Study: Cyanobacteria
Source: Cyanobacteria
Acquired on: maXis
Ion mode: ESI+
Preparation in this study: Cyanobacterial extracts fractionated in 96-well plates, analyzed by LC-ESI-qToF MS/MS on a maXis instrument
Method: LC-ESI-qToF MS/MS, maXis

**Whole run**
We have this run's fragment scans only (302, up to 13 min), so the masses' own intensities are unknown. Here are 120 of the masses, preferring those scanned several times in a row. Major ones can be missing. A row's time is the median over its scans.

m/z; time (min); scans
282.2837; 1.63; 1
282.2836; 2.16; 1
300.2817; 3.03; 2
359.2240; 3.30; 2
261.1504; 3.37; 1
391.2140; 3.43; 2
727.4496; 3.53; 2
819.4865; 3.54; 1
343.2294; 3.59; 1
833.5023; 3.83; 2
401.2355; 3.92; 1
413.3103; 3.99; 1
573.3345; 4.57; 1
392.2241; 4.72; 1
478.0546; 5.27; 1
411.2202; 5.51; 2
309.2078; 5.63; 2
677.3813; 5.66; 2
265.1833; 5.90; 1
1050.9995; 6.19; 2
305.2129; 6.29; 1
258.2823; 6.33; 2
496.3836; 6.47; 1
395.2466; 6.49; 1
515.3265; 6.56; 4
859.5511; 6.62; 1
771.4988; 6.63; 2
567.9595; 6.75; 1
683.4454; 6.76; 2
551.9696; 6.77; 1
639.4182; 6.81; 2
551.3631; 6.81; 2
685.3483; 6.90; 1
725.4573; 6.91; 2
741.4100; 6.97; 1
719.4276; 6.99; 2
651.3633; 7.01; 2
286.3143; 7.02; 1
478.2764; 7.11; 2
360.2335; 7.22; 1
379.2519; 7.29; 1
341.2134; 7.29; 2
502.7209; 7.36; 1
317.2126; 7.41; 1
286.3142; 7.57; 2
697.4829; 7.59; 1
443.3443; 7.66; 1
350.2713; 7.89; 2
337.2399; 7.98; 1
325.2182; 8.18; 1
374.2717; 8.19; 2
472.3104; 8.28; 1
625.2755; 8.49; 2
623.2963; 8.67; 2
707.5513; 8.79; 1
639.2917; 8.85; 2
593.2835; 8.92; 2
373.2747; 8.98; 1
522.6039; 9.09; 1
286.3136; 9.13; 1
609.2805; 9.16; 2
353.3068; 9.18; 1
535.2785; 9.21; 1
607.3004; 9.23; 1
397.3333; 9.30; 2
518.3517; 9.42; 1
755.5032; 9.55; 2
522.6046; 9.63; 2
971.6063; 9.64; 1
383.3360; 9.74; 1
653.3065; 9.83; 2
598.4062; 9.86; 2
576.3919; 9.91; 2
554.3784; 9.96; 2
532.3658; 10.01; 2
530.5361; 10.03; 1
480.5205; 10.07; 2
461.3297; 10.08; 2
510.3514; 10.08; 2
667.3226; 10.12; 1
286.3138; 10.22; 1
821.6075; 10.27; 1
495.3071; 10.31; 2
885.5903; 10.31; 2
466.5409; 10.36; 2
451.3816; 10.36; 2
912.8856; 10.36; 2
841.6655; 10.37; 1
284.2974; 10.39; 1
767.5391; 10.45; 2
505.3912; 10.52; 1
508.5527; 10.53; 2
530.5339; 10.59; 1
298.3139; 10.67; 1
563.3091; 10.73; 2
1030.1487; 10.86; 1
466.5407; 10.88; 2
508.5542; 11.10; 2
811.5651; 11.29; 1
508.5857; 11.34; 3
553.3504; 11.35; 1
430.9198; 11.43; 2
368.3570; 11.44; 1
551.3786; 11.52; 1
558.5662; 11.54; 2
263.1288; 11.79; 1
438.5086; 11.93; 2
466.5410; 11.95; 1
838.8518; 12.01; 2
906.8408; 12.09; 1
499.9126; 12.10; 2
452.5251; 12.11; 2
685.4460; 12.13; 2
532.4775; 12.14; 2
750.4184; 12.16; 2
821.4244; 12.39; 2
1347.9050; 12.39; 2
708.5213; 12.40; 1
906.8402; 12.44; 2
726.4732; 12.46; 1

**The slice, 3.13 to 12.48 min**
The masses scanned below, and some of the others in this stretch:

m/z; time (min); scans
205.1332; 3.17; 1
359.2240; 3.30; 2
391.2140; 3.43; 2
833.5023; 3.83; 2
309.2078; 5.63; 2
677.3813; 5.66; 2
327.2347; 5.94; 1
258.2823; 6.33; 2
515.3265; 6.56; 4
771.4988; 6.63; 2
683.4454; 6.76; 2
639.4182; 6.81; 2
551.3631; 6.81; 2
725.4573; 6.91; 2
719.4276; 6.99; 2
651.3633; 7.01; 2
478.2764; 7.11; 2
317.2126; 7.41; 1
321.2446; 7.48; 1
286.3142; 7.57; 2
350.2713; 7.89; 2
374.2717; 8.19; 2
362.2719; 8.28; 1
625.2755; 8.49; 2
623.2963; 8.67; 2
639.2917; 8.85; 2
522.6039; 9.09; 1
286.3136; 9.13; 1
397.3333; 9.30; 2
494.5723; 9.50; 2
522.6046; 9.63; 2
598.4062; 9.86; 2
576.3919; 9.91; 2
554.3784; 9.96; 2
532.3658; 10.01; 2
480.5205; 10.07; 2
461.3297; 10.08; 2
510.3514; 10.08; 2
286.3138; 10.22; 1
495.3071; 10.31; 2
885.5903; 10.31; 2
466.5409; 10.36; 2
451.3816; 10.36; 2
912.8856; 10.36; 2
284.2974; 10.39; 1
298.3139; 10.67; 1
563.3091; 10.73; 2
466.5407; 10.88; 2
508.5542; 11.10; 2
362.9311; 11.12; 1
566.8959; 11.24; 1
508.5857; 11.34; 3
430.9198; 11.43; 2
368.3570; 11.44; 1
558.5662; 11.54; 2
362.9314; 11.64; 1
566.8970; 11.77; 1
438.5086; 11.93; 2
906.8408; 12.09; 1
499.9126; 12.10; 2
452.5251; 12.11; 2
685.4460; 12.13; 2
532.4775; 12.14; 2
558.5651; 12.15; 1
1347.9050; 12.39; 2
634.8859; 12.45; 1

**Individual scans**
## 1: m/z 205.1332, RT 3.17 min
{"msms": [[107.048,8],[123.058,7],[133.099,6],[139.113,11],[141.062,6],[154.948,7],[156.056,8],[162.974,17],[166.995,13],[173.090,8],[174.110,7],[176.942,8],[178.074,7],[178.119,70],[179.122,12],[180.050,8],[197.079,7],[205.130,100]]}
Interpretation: Ion formula C10H18N2NaO+; adduct and structure open. This scan alone may not settle the call.

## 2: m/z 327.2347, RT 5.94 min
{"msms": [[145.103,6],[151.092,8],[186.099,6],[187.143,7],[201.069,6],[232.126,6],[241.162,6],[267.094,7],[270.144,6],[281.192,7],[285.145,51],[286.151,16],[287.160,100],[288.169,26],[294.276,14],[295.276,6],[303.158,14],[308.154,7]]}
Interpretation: Best ion formula, uncertain: C22H31O2+. This scan alone may not settle the call. Some main peaks are unassigned, so the spectrum may be mixed.

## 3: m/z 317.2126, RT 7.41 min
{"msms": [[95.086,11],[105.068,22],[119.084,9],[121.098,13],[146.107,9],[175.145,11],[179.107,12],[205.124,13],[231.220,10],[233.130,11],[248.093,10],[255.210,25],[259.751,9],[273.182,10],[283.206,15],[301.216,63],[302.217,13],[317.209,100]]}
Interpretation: Best ion formula, uncertain: C20H29O3+.

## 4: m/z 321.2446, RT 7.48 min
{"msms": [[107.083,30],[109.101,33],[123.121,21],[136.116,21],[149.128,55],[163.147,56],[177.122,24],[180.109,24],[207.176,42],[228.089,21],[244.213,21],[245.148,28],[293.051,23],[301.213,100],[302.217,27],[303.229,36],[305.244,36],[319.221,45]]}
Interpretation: Ion formula C20H33O3+; adduct and structure open. This scan alone may not settle the call.

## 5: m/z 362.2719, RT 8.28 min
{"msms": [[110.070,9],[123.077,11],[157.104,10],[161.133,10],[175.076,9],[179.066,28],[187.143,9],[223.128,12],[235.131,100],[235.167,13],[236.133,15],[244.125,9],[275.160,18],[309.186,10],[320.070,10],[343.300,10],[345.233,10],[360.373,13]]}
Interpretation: Best ion formula, uncertain: C22H36NO3+.

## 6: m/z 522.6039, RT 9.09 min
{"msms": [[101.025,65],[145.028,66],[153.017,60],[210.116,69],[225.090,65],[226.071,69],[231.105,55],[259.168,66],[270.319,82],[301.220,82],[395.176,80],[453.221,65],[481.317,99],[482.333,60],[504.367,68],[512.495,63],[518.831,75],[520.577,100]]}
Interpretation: Best ion formula, uncertain: C36H76N+. This scan alone may not settle the call.

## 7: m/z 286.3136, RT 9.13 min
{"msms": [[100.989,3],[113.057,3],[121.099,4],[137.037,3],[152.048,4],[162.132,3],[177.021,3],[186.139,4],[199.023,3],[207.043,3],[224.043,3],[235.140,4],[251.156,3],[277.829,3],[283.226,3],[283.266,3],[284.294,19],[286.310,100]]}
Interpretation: Ion formula C18H40NO+; adduct and structure open. This scan alone may not settle the call.

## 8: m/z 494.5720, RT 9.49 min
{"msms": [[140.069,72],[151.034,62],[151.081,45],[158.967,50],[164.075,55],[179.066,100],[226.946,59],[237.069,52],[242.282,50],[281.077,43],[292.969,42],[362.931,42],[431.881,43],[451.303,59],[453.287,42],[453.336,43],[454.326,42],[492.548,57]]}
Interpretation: Best ion formula, uncertain: C34H72N+. This scan alone may not settle the call.

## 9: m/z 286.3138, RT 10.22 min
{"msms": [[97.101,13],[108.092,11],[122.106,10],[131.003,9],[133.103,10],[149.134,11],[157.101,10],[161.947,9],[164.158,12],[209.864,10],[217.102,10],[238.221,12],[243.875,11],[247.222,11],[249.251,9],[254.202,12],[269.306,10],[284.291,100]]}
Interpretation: Ion formula C18H40NO+; adduct and structure open. This scan alone may not settle the call.

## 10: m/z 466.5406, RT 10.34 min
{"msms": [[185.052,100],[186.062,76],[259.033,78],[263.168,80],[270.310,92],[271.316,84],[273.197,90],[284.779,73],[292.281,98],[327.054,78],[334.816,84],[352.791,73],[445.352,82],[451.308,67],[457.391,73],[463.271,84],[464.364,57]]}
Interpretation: Best ion formula, uncertain: C32H68N+. This scan alone may not settle the call.

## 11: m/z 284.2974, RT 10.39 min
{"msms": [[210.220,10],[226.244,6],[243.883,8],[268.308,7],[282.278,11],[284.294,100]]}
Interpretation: Best ion formula, uncertain: C18H38NO+.

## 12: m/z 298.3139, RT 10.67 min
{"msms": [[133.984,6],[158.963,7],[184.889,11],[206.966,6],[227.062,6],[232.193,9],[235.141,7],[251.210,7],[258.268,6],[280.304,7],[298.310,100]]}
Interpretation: Best ion formula, uncertain: C19H40NO+. This scan alone may not settle the call.

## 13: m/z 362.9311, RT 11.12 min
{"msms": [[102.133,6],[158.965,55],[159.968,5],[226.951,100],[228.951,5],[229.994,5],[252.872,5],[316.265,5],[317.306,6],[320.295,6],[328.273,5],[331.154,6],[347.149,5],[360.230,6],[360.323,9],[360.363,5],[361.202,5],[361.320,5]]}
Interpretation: Likely inorganic or metal-containing ion. (p = 0.80)

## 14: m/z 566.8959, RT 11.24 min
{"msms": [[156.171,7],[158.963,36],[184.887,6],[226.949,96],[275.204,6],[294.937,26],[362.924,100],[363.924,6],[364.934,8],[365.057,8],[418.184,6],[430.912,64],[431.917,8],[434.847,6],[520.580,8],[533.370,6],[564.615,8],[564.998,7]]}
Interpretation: Likely inorganic or metal-containing ion. (p = 0.80)

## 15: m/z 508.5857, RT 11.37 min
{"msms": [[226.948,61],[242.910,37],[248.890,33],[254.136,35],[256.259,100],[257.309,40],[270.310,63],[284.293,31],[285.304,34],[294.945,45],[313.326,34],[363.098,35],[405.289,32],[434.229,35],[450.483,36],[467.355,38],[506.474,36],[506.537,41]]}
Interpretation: Best ion formula, uncertain: C35H74N+. This scan alone may not settle the call.

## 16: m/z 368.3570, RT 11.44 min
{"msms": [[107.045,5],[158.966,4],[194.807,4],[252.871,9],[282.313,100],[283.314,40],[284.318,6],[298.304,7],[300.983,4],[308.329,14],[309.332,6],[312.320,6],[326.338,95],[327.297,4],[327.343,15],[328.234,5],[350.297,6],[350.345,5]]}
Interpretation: Best ion formula, uncertain: C23H46NO2+. This scan alone may not settle the call. (p = 0.62).
Fragment ions: m/z 282.313 C19H40N+ (C4H6O2 lost) | m/z 308.329 C21H42N+ (C2H4O2 lost) | m/z 326.338 C21H44NO+ (C2H2O lost) | m/z 350.345 C23H44NO+ (H2O lost)

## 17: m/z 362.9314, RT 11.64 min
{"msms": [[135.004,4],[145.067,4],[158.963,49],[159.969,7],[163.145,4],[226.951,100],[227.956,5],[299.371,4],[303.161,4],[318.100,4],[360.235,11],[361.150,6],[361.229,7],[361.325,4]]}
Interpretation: Likely inorganic or metal-containing ion. (p = 0.80)

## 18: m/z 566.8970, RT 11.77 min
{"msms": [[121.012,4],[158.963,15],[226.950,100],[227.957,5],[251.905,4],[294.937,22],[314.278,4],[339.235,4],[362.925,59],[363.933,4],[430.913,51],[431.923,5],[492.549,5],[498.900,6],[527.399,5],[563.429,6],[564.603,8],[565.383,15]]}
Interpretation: Likely inorganic or metal-containing ion. (p = 0.80)

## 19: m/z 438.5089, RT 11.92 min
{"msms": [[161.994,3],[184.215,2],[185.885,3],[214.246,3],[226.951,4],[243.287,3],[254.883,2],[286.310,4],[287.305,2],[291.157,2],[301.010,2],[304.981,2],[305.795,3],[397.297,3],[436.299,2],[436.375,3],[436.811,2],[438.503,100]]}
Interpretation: Best ion formula, uncertain: C30H64N+. This scan alone may not settle the call.

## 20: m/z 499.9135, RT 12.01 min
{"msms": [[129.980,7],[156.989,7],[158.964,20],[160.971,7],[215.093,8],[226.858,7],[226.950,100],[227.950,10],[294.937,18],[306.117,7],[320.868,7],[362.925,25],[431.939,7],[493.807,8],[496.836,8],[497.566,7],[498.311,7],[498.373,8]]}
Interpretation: Likely inorganic or metal-containing ion. (p = 0.80)

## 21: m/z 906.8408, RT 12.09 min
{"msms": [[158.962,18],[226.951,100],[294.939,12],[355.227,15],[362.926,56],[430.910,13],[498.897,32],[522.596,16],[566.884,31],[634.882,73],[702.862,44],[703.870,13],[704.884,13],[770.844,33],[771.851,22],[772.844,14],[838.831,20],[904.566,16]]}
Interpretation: Best ion formula, uncertain: C57H112NO6+. This scan alone may not settle the call. Some main peaks are unassigned, so the spectrum may be mixed.

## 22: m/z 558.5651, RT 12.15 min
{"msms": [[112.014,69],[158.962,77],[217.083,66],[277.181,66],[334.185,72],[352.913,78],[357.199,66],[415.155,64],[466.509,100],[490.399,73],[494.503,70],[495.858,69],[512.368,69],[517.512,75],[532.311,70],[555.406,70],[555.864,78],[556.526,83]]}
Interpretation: Best ion formula, uncertain: C36H73NNaO+. This ion alone may not settle the call.

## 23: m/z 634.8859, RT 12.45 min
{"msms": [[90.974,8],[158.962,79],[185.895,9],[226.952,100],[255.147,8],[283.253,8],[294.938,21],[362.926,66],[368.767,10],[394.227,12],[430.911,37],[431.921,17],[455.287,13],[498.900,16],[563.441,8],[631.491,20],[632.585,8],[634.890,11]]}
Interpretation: Likely inorganic or metal-containing ion. (p = 0.80)

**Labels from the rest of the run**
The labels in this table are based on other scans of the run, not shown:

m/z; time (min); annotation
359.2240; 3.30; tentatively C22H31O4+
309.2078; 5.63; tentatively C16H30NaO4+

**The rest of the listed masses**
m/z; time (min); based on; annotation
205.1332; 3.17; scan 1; probably C10H18N2NaO+
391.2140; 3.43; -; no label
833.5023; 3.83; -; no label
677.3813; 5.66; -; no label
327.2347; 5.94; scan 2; tentatively C22H31O2+ (the spectrum may be mixed)
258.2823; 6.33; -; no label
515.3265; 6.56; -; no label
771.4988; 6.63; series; probably a PEG-type polymer or detergent, in a series 44.026 Da apart in neutral mass
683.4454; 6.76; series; probably a PEG-type polymer or detergent, in a series 44.026 Da apart in neutral mass
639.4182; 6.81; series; probably a PEG-type polymer or detergent, in a series 44.026 Da apart in neutral mass
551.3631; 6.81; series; probably a PEG-type polymer or detergent, in a series 44.026 Da apart in neutral mass
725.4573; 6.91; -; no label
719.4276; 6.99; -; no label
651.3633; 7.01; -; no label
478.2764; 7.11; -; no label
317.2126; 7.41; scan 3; tentatively C20H29O3+
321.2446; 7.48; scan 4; probably C20H33O3+
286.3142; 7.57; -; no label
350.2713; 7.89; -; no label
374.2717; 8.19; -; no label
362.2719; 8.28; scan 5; tentatively C22H36NO3+
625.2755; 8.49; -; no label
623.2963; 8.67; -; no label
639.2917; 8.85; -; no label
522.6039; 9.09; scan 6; tentatively C36H76N+
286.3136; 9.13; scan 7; probably C18H40NO+
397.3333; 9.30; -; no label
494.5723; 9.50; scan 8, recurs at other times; tentatively C34H72N+ (perhaps background, or a peak's tail)
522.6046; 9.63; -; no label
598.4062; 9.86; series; probably a PEG-type polymer or detergent, in a series 44.026 Da apart in neutral mass
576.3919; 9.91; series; probably a PEG-type polymer or detergent, in a series 44.026 Da apart in neutral mass
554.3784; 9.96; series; probably a PEG-type polymer or detergent, in a series 44.026 Da apart in neutral mass
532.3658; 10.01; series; probably a PEG-type polymer or detergent, in a series 44.026 Da apart in neutral mass
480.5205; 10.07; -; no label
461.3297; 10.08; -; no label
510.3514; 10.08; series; probably a PEG-type polymer or detergent, in a series 44.026 Da apart in neutral mass
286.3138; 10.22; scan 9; probably C18H40NO+
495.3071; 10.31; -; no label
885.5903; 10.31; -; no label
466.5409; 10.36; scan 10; tentatively C32H68N+
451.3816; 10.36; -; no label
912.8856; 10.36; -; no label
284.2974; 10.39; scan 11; tentatively C18H38NO+
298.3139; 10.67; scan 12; tentatively C19H40NO+
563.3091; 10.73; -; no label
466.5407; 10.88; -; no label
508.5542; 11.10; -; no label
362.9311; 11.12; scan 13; probably an inorganic or metal-containing ion
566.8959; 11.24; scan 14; probably an inorganic or metal-containing ion
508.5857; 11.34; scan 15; tentatively C35H74N+
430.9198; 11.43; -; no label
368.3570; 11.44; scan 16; tentatively C23H46NO2+
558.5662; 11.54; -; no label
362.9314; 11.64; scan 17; probably an inorganic or metal-containing ion
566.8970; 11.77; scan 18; probably an inorganic or metal-containing ion
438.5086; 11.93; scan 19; tentatively C30H64N+
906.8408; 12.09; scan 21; tentatively C57H112NO6+ (the spectrum may be mixed)
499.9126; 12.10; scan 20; probably an inorganic or metal-containing ion
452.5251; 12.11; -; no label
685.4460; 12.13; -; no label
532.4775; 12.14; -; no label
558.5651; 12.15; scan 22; tentatively C36H73NNaO+
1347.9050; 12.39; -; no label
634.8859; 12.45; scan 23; probably an inorganic or metal-containing ion